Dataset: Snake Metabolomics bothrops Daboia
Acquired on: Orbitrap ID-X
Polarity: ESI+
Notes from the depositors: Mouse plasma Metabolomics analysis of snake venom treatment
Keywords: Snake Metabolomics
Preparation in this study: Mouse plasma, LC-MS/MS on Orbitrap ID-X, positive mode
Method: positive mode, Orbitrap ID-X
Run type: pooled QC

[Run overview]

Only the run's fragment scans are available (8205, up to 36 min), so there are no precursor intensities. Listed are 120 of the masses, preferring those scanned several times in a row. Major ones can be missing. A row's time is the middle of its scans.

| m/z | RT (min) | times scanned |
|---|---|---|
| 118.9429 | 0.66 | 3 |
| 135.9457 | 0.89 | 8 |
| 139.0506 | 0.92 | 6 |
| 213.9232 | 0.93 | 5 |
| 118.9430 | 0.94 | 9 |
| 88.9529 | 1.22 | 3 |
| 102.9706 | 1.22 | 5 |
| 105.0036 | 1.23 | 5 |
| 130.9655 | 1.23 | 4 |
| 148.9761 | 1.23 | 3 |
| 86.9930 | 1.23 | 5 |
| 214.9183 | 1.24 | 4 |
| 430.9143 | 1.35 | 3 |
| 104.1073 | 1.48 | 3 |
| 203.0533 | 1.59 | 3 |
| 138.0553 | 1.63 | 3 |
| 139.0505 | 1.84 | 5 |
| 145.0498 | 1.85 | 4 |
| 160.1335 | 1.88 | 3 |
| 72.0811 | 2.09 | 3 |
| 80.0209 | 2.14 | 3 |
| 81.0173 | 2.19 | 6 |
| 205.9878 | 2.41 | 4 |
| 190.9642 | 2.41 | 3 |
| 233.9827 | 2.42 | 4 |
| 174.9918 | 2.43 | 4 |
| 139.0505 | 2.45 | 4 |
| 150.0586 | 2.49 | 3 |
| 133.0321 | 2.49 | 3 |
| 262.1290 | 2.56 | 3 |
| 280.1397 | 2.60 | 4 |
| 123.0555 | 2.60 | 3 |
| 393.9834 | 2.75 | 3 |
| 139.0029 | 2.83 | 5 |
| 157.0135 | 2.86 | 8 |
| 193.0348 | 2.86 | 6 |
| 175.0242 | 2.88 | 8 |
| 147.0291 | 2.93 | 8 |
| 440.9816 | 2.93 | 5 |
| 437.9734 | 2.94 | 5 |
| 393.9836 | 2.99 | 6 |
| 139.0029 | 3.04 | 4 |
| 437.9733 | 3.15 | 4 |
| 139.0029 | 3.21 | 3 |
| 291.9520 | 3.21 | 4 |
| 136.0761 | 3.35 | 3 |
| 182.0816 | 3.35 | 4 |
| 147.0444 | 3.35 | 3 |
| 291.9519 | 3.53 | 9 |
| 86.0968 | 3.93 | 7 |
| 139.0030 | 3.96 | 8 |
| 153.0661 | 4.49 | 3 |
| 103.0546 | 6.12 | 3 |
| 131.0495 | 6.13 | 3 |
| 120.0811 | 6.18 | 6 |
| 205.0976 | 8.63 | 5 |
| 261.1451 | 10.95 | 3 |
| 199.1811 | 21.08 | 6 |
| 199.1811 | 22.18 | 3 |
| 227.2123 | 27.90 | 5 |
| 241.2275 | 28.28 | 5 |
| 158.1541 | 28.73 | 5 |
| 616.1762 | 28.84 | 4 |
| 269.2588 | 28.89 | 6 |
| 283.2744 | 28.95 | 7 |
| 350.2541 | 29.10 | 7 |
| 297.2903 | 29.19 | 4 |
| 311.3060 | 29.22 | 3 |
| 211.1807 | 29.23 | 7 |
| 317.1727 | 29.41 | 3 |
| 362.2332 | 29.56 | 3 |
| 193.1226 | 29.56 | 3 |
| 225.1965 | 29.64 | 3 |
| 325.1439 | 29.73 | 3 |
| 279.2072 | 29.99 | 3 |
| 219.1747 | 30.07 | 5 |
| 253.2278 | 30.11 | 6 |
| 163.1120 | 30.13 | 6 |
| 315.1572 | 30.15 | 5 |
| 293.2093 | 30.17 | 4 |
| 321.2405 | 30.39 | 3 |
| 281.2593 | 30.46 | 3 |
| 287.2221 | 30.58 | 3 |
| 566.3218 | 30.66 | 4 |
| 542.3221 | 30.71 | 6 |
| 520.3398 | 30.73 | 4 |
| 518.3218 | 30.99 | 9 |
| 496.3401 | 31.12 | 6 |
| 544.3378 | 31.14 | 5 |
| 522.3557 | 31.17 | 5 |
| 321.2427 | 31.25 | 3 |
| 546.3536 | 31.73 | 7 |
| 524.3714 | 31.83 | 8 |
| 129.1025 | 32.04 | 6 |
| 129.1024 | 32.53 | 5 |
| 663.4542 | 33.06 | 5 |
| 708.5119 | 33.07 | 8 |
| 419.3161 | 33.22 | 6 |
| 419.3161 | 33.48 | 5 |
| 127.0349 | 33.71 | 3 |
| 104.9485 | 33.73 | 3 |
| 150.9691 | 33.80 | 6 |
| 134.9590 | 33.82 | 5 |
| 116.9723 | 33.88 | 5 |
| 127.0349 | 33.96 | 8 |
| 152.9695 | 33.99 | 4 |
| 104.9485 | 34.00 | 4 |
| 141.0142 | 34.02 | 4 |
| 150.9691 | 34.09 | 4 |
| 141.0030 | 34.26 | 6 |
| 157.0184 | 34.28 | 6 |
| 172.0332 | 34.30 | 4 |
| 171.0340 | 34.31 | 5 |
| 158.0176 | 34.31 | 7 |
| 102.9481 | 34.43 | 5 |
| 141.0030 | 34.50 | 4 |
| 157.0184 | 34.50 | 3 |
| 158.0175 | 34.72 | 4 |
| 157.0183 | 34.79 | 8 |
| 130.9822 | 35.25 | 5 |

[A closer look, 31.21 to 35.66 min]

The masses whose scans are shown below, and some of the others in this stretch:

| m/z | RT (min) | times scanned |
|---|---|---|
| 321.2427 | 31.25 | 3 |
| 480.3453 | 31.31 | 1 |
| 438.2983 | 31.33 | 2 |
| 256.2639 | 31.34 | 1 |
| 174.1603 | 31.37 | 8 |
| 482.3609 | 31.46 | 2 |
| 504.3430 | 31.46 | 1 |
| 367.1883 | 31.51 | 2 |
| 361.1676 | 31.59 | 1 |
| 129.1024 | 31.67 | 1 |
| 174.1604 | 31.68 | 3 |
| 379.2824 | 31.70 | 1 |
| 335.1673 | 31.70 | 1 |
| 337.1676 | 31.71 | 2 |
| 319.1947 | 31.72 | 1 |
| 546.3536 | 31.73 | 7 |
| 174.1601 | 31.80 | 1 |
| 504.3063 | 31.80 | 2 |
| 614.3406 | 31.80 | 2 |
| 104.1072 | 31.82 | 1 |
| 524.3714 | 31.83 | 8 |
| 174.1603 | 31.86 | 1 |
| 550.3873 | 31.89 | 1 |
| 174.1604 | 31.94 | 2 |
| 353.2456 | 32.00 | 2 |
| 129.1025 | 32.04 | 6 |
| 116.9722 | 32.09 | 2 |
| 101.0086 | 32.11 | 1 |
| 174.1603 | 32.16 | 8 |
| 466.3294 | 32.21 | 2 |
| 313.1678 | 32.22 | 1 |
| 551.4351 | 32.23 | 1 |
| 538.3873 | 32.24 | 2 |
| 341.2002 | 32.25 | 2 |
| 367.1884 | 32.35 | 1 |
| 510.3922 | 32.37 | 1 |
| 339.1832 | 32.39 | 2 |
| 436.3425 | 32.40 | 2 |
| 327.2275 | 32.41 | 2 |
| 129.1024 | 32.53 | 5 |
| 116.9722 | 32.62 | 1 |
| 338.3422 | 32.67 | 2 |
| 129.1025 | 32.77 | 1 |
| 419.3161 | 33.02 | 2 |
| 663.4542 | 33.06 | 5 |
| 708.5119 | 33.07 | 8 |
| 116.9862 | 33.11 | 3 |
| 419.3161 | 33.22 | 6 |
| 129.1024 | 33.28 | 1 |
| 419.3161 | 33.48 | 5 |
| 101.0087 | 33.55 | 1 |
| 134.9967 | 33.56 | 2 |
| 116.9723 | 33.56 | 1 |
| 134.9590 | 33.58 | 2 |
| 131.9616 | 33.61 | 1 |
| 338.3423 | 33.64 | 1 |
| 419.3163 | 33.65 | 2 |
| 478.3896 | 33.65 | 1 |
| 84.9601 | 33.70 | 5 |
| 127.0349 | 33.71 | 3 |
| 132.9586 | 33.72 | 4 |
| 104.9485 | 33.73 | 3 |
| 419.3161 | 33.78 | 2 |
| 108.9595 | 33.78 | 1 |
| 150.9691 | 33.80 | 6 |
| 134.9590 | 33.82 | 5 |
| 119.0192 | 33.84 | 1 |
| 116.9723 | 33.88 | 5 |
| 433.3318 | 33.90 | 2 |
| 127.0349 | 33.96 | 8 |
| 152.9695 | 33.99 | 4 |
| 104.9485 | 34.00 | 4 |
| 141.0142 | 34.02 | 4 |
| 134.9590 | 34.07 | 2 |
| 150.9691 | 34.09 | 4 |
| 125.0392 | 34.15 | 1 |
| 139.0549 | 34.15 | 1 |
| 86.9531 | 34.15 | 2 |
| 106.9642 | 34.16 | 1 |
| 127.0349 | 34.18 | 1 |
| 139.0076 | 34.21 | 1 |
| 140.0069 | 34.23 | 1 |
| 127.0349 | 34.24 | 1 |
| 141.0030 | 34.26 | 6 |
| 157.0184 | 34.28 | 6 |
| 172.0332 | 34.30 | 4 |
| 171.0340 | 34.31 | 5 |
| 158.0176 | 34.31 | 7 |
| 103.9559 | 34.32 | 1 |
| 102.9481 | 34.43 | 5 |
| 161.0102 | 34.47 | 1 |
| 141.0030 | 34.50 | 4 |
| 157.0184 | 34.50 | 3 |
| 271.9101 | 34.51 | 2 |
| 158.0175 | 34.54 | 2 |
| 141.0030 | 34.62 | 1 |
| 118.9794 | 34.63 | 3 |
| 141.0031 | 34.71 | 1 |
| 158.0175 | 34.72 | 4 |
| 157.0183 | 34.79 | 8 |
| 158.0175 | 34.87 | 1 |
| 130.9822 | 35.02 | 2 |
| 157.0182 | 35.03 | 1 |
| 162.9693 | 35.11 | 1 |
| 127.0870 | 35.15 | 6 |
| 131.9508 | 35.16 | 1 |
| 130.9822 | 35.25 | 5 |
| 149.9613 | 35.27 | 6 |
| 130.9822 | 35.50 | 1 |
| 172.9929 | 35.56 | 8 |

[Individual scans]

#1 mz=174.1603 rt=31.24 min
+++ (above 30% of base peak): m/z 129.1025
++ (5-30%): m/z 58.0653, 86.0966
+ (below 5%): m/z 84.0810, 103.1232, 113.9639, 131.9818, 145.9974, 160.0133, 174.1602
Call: Ion formula C8H20N3O+; adduct and structure open.
Peak formulas, by exact mass: 58.0653 C3H8N+ | 86.0966 C5H12N+ (loss of C3H8N2O) | 103.1232 C5H15N2+ (loss of C3H5NO) | 129.1025 C6H13N2O+ (loss of C2H7N) | 174.1602 precursor

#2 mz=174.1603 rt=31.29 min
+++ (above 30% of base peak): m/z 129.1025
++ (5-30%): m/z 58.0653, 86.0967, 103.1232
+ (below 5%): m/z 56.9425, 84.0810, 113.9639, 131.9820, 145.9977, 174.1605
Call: Ion formula C8H20N3O+; adduct and structure open.
Peak formulas, by exact mass: 58.0653 C3H8N+ | 84.0810 C5H10N+ (loss of C3H10N2O) | 86.0967 C5H12N+ (loss of C3H8N2O) | 103.1232 C5H15N2+ (loss of C3H5NO) | 129.1025 C6H13N2O+ (loss of C2H7N) | 174.1605 precursor

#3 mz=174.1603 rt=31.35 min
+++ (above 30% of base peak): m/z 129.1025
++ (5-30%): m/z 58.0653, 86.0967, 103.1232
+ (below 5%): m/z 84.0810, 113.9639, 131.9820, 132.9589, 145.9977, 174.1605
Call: Ion formula C8H20N3O+; adduct and structure open.
Peak formulas, by exact mass: 58.0653 C3H8N+ | 84.0810 C5H10N+ (loss of C3H10N2O) | 86.0967 C5H12N+ (loss of C3H8N2O) | 103.1232 C5H15N2+ (loss of C3H5NO) | 129.1025 C6H13N2O+ (loss of C2H7N) | 174.1605 precursor

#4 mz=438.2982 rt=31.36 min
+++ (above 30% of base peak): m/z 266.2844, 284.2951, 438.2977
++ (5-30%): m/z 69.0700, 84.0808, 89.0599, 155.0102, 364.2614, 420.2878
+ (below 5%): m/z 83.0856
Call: Lipid LPE O-16:1 (C21H44NO6P, [M+H]+), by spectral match. (ether lysophosphatidylethanolamine).
Peak formulas, by exact mass: 83.0856 C6H11+ | 84.0808 C5H10N+ | 155.0102 C3H8O5P+ | 266.2844 C18H36N+ | 284.2951 C18H38NO+ | 364.2614 C18H39NO4P+ (loss of C3H6O2) | 420.2878 C21H43NO5P+ (loss of H2O) | 438.2977 precursor

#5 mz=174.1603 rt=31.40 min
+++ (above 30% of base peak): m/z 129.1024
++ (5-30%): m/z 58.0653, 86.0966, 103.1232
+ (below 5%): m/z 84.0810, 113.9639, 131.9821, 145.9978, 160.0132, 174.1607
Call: Ion formula C8H20N3O+; adduct and structure open.
Peak formulas, by exact mass: 58.0653 C3H8N+ | 86.0966 C5H12N+ (loss of C3H8N2O) | 103.1232 C5H15N2+ (loss of C3H5NO) | 129.1024 C6H13N2O+ (loss of C2H7N) | 174.1607 precursor

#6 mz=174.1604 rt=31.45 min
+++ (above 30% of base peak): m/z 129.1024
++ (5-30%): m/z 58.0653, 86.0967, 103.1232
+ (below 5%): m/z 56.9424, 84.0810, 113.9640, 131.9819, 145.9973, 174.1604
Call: Ion formula C8H20N3O+; adduct and structure open.
Peak formulas, by exact mass: 58.0653 C3H8N+ | 86.0967 C5H12N+ (loss of C3H8N2O) | 103.1232 C5H15N2+ (loss of C3H5NO) | 129.1024 C6H13N2O+ (loss of C2H7N) | 174.1604 precursor

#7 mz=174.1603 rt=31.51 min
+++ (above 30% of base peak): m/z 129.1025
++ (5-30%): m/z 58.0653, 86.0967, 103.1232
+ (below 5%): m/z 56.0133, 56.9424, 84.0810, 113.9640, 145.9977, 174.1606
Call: Ion formula C8H20N3O+; adduct and structure open.
Peak formulas, by exact mass: 58.0653 C3H8N+ | 86.0967 C5H12N+ (loss of C3H8N2O) | 103.1232 C5H15N2+ (loss of C3H5NO) | 129.1025 C6H13N2O+ (loss of C2H7N) | 174.1606 precursor

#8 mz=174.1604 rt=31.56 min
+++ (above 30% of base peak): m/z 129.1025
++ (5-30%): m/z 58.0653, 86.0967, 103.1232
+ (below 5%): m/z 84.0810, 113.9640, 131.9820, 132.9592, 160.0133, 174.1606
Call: Ion formula C8H20N3O+; adduct and structure open.
Peak formulas, by exact mass: 58.0653 C3H8N+ | 86.0967 C5H12N+ (loss of C3H8N2O) | 103.1232 C5H15N2+ (loss of C3H5NO) | 129.1025 C6H13N2O+ (loss of C2H7N) | 174.1606 precursor

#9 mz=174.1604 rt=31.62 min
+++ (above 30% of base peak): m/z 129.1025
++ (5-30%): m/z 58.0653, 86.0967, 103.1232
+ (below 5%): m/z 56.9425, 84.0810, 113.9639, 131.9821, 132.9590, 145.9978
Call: Ion formula C8H20N3O+; adduct and structure open.
Peak formulas, by exact mass: 58.0653 C3H8N+ | 84.0810 C5H10N+ (loss of C3H10N2O) | 86.0967 C5H12N+ (loss of C3H8N2O) | 103.1232 C5H15N2+ (loss of C3H5NO) | 129.1025 C6H13N2O+ (loss of C2H7N)

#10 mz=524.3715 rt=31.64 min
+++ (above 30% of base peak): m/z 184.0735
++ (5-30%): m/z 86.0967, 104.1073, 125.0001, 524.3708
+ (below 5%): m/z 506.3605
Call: LPC 18:0, C26H54NO7P, [M+H]+; lysophosphatidylcholine by its class-specific fragments. Branching and the place of the chain on the backbone are not determined.
Peak formulas, by exact mass: 86.0967 C5H12N+ | 104.1073 C5H14NO+ | 125.0001 C2H6O4P+ | 184.0735 C5H15NO4P+ | 524.3708 precursor

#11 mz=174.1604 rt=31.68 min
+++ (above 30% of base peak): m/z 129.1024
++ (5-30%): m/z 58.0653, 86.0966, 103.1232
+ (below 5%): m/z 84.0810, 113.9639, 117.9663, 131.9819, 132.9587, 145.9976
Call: Ion formula C8H20N3O+; adduct and structure open.
Peak formulas, by exact mass: 58.0653 C3H8N+ | 84.0810 C5H10N+ (loss of C3H10N2O) | 86.0966 C5H12N+ (loss of C3H8N2O) | 103.1232 C5H15N2+ (loss of C3H5NO) | 129.1024 C6H13N2O+ (loss of C2H7N)

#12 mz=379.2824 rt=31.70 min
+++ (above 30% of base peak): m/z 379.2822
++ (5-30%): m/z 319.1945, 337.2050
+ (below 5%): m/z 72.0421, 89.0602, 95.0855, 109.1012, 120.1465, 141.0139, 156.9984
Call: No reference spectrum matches. Formula: undetermined.

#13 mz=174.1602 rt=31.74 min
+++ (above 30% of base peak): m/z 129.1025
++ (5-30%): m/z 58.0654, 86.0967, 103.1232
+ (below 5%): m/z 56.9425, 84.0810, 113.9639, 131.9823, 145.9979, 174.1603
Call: Ion formula C8H20N3O+; adduct and structure open.
Peak formulas, by exact mass: 58.0654 C3H8N+ | 86.0967 C5H12N+ (loss of C3H8N2O) | 103.1232 C5H15N2+ (loss of C3H5NO) | 129.1025 C6H13N2O+ (loss of C2H7N) | 174.1603 precursor

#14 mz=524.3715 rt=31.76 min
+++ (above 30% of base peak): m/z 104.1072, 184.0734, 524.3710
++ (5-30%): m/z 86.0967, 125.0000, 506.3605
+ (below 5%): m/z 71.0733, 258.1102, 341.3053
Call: LPC 18:0, C26H54NO7P, [M+H]+; lysophosphatidylcholine by its class-specific fragments.
Peak formulas, by exact mass: 86.0967 C5H12N+ | 104.1072 C5H14NO+ | 125.0000 C2H6O4P+ | 184.0734 C5H15NO4P+ | 506.3605 C26H53NO6P+ (loss of H2O) | 524.3710 precursor

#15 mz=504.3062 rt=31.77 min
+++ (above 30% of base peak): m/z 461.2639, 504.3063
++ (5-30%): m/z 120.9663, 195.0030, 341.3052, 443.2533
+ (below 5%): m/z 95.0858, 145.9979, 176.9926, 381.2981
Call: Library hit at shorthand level: LPE 18:0 | C23H48NO7P | [M+Na]+.
Peak formulas, by exact mass: 145.9979 C2H6NNaO3P+ | 176.9926 C3H7NaO5P+ | 195.0030 C3H9NaO6P+ | 341.3052 C21H41O3+ | 381.2981 C21H42NaO4+ | 443.2533 C21H41NaO6P+ (loss of C2H7NO) | 461.2639 C21H43NaO7P+ (loss of C2H5N) | 504.3063 precursor

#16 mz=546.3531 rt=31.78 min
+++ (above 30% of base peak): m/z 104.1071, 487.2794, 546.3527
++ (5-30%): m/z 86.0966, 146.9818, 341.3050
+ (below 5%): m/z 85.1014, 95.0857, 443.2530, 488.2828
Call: [M+Na]+ of LPC 18:0, C26H54NO7P; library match, given at the level the spectrum supports.
Peak formulas, by exact mass: 85.1014 C6H13+ | 86.0966 C5H12N+ | 95.0857 C7H11+ | 104.1071 C5H14NO+ | 146.9818 C2H5NaO4P+ | 341.3050 C21H41O3+ | 443.2530 C21H41NaO6P+ | 487.2794 C23H45NaO7P+ (loss of C3H9N) | 546.3527 precursor

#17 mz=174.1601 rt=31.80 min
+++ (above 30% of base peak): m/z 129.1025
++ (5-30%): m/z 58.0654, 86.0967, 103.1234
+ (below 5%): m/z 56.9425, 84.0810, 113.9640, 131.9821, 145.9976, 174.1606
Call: Ion formula C8H20N3O+; adduct and structure open.
Peak formulas, by exact mass: 58.0654 C3H8N+ | 86.0967 C5H12N+ (loss of C3H8N2O) | 103.1234 C5H15N2+ (loss of C3H5NO) | 129.1025 C6H13N2O+ (loss of C2H7N) | 174.1606 precursor

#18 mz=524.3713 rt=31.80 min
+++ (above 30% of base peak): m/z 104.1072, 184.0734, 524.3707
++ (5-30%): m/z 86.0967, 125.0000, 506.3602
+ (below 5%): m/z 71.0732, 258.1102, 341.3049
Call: Level 3: LPC 18:0 | C26H54NO7P | [M+H]+.
Peak formulas, by exact mass: 86.0967 C5H12N+ | 104.1072 C5H14NO+ | 125.0000 C2H6O4P+ | 184.0734 C5H15NO4P+ | 506.3602 C26H53NO6P+ (loss of H2O) | 524.3707 precursor

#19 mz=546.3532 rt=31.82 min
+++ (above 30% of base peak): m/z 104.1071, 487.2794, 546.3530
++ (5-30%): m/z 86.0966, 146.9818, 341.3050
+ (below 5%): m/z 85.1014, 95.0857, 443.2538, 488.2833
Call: [M+Na]+ of LPC 18:0, C26H54NO7P; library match, given at the level the spectrum supports. Class: lysophosphatidylcholine.
Peak formulas, by exact mass: 85.1014 C6H13+ | 86.0966 C5H12N+ | 95.0857 C7H11+ | 104.1071 C5H14NO+ | 146.9818 C2H5NaO4P+ | 341.3050 C21H41O3+ | 443.2538 C21H41NaO6P+ | 487.2794 C23H45NaO7P+ (loss of C3H9N) | 546.3530 precursor

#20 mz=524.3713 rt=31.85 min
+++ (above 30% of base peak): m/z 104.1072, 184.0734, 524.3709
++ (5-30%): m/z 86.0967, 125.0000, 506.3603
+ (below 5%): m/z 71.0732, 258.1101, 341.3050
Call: Lipid: LPC 18:0 (C26H54NO7P, [M+H]+).
Peak formulas, by exact mass: 86.0967 C5H12N+ | 104.1072 C5H14NO+ | 125.0000 C2H6O4P+ | 184.0734 C5H15NO4P+ | 506.3603 C26H53NO6P+ (loss of H2O) | 524.3709 precursor

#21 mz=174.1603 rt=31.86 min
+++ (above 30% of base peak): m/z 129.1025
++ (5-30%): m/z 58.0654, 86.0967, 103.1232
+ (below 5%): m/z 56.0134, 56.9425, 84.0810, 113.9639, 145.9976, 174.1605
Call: Ion formula C8H20N3O+; adduct and structure open.
Peak formulas, by exact mass: 58.0654 C3H8N+ | 86.0967 C5H12N+ (loss of C3H8N2O) | 103.1232 C5H15N2+ (loss of C3H5NO) | 129.1025 C6H13N2O+ (loss of C2H7N) | 174.1605 precursor

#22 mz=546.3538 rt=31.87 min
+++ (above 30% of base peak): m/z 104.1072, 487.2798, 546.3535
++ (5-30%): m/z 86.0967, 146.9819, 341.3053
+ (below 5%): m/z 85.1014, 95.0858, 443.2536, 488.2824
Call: Lipid LPC 18:0 (C26H54NO7P, [M+Na]+), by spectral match. Branching and the place of the chain on the backbone are not determined. (lysophosphatidylcholine).
Peak formulas, by exact mass: 85.1014 C6H13+ | 86.0967 C5H12N+ | 95.0858 C7H11+ | 104.1072 C5H14NO+ | 146.9819 C2H5NaO4P+ | 341.3053 C21H41O3+ | 443.2536 C21H41NaO6P+ | 487.2798 C23H45NaO7P+ (loss of C3H9N) | 546.3535 precursor

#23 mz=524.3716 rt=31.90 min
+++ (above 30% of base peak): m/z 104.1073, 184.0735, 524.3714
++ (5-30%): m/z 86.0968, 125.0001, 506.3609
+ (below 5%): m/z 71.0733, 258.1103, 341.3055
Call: LPC 18:0, C26H54NO7P, [M+H]+; lysophosphatidylcholine by its class-specific fragments.
Peak formulas, by exact mass: 86.0968 C5H12N+ | 104.1073 C5H14NO+ | 125.0001 C2H6O4P+ | 184.0735 C5H15NO4P+ | 506.3609 C26H53NO6P+ (loss of H2O) | 524.3714 precursor

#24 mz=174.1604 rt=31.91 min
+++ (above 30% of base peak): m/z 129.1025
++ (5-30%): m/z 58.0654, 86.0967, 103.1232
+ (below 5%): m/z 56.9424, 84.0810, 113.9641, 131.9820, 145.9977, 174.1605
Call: Ion formula C8H20N3O+; adduct and structure open.
Peak formulas, by exact mass: 58.0654 C3H8N+ | 84.0810 C5H10N+ (loss of C3H10N2O) | 86.0967 C5H12N+ (loss of C3H8N2O) | 103.1232 C5H15N2+ (loss of C3H5NO) | 129.1025 C6H13N2O+ (loss of C2H7N) | 174.1605 precursor

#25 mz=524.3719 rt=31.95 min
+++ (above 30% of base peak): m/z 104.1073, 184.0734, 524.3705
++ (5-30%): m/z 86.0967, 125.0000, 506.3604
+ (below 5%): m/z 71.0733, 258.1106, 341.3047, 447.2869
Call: Lipid: LPC 18:0 (C26H54NO7P, [M+H]+). Branching and the place of the chain on the backbone are not determined.
Peak formulas, by exact mass: 86.0967 C5H12N+ | 104.1073 C5H14NO+ | 125.0000 C2H6O4P+ | 184.0734 C5H15NO4P+ | 506.3604 C26H53NO6P+ (loss of H2O) | 524.3705 precursor

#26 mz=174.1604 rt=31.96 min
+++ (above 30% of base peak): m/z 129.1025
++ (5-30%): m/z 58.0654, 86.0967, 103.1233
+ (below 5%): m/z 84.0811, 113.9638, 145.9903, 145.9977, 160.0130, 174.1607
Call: Ion formula C8H20N3O+; adduct and structure open.
Peak formulas, by exact mass: 58.0654 C3H8N+ | 86.0967 C5H12N+ (loss of C3H8N2O) | 103.1233 C5H15N2+ (loss of C3H5NO) | 129.1025 C6H13N2O+ (loss of C2H7N) | 174.1607 precursor

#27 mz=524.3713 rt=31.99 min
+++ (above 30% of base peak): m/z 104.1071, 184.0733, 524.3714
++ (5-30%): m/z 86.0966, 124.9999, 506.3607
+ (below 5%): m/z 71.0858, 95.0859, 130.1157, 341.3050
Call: [M+H]+ of LPC 18:0, C26H54NO7P (rule-based lipid annotation).
Peak formulas, by exact mass: 86.0966 C5H12N+ | 104.1071 C5H14NO+ | 124.9999 C2H6O4P+ | 184.0733 C5H15NO4P+ | 506.3607 C26H53NO6P+ (loss of H2O) | 524.3714 precursor

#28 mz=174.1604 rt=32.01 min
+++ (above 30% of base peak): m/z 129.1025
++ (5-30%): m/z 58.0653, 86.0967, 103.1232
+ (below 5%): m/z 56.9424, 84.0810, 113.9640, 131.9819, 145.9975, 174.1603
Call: Ion formula C8H20N3O+; adduct and structure open.
Peak formulas, by exact mass: 58.0653 C3H8N+ | 84.0810 C5H10N+ (loss of C3H10N2O) | 86.0967 C5H12N+ (loss of C3H8N2O) | 103.1232 C5H15N2+ (loss of C3H5NO) | 129.1025 C6H13N2O+ (loss of C2H7N) | 174.1603 precursor

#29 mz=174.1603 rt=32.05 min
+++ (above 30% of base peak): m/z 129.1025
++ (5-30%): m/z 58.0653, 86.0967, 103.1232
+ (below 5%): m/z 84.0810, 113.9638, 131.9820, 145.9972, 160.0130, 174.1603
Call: Ion formula C8H20N3O+; adduct and structure open.
Peak formulas, by exact mass: 58.0653 C3H8N+ | 86.0967 C5H12N+ (loss of C3H8N2O) | 103.1232 C5H15N2+ (loss of C3H5NO) | 129.1025 C6H13N2O+ (loss of C2H7N) | 174.1603 precursor

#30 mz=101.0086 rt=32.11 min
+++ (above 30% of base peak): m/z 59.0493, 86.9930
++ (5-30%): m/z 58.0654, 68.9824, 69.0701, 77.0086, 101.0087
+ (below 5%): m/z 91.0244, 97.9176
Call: Likely magnesium adduct ion: MgC2H5O3+.

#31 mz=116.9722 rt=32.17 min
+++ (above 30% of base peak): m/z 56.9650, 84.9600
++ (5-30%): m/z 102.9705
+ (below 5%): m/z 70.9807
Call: Reads as inorganic or metal-containing ion.

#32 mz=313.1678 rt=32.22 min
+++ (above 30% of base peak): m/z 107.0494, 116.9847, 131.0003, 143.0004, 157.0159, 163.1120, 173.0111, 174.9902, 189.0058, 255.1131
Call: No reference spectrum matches. Formula: undetermined.

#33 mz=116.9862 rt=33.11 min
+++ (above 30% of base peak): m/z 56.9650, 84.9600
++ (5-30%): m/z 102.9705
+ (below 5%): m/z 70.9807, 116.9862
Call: Reads as inorganic or metal-containing ion.

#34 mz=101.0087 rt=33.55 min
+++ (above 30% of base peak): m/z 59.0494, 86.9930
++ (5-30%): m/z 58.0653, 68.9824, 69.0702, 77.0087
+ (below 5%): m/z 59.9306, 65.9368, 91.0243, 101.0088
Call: Likely magnesium adduct ion: MgC2H5O3+.

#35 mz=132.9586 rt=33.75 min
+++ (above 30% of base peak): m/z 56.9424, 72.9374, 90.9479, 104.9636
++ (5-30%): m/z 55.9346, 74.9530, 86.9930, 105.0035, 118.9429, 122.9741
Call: Reads as inorganic or metal-containing ion.

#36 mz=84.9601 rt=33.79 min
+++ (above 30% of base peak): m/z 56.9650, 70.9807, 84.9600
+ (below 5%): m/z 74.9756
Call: Likely calcium adduct ion: CaCHO2+.

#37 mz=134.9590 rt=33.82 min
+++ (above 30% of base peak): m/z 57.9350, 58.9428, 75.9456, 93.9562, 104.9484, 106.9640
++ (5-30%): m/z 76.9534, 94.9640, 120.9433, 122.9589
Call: Reads as inorganic or metal-containing ion.

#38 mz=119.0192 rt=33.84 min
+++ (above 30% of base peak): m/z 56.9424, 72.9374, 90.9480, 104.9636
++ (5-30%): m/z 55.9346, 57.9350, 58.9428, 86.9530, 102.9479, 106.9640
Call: Reads as inorganic or metal-containing ion.

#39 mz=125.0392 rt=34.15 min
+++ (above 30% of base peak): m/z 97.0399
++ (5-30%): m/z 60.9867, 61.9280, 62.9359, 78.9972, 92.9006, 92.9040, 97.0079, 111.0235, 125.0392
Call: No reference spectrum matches. Formula: undetermined. Neutral losses: C2H4 to 97.0079.

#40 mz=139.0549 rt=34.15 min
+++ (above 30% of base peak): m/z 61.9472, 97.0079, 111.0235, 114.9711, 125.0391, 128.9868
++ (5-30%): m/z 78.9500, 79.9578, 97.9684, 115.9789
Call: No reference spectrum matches. Formula: undetermined. Neutral losses: C2H4 to 111.0235, C3H6 to 97.0079.

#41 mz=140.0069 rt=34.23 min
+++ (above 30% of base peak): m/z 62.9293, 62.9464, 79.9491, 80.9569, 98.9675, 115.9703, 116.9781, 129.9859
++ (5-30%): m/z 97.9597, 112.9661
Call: Reads as inorganic or metal-containing ion.

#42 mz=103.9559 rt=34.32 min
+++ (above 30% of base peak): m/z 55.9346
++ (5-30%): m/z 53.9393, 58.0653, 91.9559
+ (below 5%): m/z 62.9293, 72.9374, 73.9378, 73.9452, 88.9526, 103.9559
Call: Reads as inorganic or metal-containing ion.

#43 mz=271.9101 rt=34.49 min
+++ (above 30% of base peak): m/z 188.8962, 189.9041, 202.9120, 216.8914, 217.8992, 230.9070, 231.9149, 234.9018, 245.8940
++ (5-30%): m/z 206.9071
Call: Reads as inorganic or metal-containing ion.

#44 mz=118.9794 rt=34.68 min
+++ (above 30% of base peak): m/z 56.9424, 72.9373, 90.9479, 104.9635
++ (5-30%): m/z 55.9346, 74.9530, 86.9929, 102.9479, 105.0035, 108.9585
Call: Reads as inorganic or metal-containing ion.

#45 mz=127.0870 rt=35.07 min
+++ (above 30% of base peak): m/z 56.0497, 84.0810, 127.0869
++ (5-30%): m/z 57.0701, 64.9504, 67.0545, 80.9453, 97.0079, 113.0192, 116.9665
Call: Likely formula C6H10N2O ([M+H]+, ion C6H11N2O+).
Ranked candidates for C6H10N2O [M+H]+: C=CC1NC(=O)NC1C (in silico) (14%) | 4-ethyl-5,6-dihydro-1H-pyrimidin-2-one, CCC1=NC(=O)NCC1 (11%) | 5-ethyl-3,4-dihydro-1H-pyrimidin-2-one, CCC1=CNC(=O)NC1 (6%) | 5,6-dimethyl-3,4-dihydro-1H-pyrimidin-2-one, CC1=C(C)NC(=O)NC1 (4%) | 3,3a,4,5,6,6a-hexahydro-1H-cyclopenta[d]imidazol-2-one, O=C1NC2CCCC2N1 (3%) | none of these (62%)
Peak formulas, by exact mass: 56.0497 C3H6N+ (loss of C3H5NO) | 57.0701 C4H9+ (loss of C2H2N2O) | 67.0545 C5H7+ (loss of CH4N2O) | 84.0810 C5H10N+ (loss of HNCO) | 127.0869 precursor

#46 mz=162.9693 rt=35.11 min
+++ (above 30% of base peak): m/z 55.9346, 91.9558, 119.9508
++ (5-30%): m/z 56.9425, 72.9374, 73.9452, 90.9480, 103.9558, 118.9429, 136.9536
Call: Reads as inorganic or metal-containing ion.

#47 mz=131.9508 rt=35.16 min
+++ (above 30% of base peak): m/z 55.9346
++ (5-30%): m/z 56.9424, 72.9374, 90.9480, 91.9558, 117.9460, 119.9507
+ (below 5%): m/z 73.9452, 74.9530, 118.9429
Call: Reads as inorganic or metal-containing ion.

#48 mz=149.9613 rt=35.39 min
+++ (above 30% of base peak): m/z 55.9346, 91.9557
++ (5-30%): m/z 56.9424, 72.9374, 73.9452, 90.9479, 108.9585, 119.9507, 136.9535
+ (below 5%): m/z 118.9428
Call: Reads as inorganic or metal-containing ion.

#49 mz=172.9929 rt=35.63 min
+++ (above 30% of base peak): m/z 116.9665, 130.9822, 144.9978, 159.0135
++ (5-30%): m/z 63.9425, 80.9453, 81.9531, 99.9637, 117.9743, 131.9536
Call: Reads as inorganic or metal-containing ion.

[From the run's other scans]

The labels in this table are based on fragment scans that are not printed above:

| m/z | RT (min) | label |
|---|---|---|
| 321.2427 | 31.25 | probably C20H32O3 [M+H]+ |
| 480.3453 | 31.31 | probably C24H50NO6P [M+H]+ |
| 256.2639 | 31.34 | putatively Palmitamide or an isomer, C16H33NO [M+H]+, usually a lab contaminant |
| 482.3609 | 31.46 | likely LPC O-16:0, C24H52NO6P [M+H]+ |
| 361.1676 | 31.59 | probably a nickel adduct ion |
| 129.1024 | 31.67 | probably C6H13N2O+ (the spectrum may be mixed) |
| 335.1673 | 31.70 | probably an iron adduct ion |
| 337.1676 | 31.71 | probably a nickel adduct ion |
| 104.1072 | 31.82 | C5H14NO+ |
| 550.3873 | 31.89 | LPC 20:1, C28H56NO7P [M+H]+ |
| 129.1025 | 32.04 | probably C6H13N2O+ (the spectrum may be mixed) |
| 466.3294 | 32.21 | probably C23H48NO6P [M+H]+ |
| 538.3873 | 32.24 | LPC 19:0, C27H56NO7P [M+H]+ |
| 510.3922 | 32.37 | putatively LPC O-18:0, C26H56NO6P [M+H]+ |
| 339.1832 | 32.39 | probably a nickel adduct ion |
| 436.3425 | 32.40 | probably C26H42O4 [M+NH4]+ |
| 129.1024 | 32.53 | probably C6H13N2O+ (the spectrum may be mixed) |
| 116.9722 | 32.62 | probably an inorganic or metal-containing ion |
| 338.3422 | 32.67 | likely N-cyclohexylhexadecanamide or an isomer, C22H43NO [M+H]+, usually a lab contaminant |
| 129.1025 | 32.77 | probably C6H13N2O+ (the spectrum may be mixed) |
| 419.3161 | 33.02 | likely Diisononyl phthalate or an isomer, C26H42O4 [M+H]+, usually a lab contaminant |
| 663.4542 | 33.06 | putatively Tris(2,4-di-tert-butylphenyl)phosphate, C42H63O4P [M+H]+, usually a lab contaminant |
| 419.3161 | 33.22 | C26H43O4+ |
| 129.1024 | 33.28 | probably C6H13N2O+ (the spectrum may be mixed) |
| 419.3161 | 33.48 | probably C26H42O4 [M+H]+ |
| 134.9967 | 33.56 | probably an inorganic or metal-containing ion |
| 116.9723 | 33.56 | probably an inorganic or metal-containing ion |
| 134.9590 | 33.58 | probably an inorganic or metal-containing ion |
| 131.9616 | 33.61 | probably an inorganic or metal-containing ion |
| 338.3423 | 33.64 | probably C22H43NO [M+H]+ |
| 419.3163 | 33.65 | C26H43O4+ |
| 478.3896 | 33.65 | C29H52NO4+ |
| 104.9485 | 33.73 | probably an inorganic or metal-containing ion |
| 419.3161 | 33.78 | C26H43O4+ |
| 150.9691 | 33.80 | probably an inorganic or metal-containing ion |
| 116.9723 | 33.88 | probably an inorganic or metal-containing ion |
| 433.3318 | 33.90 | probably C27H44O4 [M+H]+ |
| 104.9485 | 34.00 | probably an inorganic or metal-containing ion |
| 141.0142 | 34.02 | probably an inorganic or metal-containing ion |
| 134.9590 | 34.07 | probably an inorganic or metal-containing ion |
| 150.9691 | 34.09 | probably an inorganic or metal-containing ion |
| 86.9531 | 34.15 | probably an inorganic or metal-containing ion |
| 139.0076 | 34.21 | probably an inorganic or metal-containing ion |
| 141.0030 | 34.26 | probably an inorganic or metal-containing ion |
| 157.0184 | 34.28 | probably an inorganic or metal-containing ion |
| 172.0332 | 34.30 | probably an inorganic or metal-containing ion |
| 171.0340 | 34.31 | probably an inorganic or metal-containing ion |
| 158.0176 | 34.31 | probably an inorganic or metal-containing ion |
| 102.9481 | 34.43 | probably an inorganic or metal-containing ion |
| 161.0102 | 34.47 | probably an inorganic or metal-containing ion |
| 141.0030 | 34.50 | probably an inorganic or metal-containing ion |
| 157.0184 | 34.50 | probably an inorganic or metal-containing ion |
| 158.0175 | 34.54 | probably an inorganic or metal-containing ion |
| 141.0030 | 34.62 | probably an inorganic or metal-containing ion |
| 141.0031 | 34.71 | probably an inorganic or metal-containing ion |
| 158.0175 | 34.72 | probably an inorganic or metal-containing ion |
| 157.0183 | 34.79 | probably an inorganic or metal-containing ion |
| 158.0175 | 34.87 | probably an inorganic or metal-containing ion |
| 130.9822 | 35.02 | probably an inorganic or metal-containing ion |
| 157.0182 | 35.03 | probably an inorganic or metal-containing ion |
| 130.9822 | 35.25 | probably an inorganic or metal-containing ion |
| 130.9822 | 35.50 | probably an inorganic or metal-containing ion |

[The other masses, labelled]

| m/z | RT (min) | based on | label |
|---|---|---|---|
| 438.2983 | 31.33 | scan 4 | putatively LPE O-16:1, C21H44NO6P [M+H]+ |
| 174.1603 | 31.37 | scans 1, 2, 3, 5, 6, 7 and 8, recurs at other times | C8H20N3O+ (perhaps background, or a peak's tail) |
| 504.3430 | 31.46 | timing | probably [M+Na]+ of the molecule that gives 482.3609 (likely LPC O-16:0) |
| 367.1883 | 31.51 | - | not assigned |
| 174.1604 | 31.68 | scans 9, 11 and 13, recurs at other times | C8H20N3O+ (perhaps background, or a peak's tail) |
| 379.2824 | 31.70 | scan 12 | not assigned |
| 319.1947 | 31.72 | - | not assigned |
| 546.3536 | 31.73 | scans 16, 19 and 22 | putatively LPC 18:0, C26H54NO7P [M+Na]+ |
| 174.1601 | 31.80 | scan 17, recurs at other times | C8H20N3O+ (perhaps background, or a peak's tail) |
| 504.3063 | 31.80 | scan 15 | putatively LPE 18:0, C23H48NO7P [M+Na]+ |
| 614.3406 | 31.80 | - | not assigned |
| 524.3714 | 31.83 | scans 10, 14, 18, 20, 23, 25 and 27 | LPC 18:0, C26H54NO7P [M+H]+ |
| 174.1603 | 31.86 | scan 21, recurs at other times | C8H20N3O+ (perhaps background, or a peak's tail) |
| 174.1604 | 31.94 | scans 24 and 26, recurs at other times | C8H20N3O+ (perhaps background, or a peak's tail) |
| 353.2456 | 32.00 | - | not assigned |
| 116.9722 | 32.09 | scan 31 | probably an inorganic or metal-containing ion |
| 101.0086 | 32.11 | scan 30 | probably a magnesium adduct ion |
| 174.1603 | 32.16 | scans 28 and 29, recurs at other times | C8H20N3O+ (perhaps background, or a peak's tail) |
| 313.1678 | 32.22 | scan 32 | not assigned |
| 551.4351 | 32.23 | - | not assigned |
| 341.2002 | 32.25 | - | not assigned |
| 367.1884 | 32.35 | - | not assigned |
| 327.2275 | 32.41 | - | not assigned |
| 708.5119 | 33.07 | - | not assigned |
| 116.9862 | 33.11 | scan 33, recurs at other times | probably an inorganic or metal-containing ion (perhaps background, or a peak's tail) |
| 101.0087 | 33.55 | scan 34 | probably a magnesium adduct ion |
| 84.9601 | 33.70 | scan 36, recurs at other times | probably a calcium adduct ion (perhaps background, or a peak's tail) |
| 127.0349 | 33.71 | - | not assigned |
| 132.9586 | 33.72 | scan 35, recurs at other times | probably an inorganic or metal-containing ion (perhaps background, or a peak's tail) |
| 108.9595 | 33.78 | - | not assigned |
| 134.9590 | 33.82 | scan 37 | probably an inorganic or metal-containing ion |
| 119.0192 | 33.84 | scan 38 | probably an inorganic or metal-containing ion |
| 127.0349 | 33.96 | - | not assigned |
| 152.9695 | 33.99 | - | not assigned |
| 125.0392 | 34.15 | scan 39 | not assigned |
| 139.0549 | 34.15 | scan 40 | not assigned |
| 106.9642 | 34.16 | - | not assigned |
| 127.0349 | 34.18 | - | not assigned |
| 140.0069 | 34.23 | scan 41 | probably an inorganic or metal-containing ion |
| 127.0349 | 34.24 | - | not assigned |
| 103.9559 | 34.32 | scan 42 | probably an inorganic or metal-containing ion |
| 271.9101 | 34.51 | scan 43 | probably an inorganic or metal-containing ion |
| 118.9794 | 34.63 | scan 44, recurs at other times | probably an inorganic or metal-containing ion (perhaps background, or a peak's tail) |
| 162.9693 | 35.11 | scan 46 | probably an inorganic or metal-containing ion |
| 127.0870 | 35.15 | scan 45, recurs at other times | probably C6H10N2O [M+H]+ (perhaps background, or a peak's tail) |
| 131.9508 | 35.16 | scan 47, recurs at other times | probably an inorganic or metal-containing ion (perhaps background, or a peak's tail) |
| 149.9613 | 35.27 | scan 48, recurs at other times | probably an inorganic or metal-containing ion (perhaps background, or a peak's tail) |
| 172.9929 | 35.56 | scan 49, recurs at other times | probably an inorganic or metal-containing ion (perhaps background, or a peak's tail) |

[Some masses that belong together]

- At 31.46 min, 2 masses probably come from one molecule, likely LPC O-16:0 (C24H52NO6P): 482.3609 [M+H]+ and 504.3430 [M+Na]+.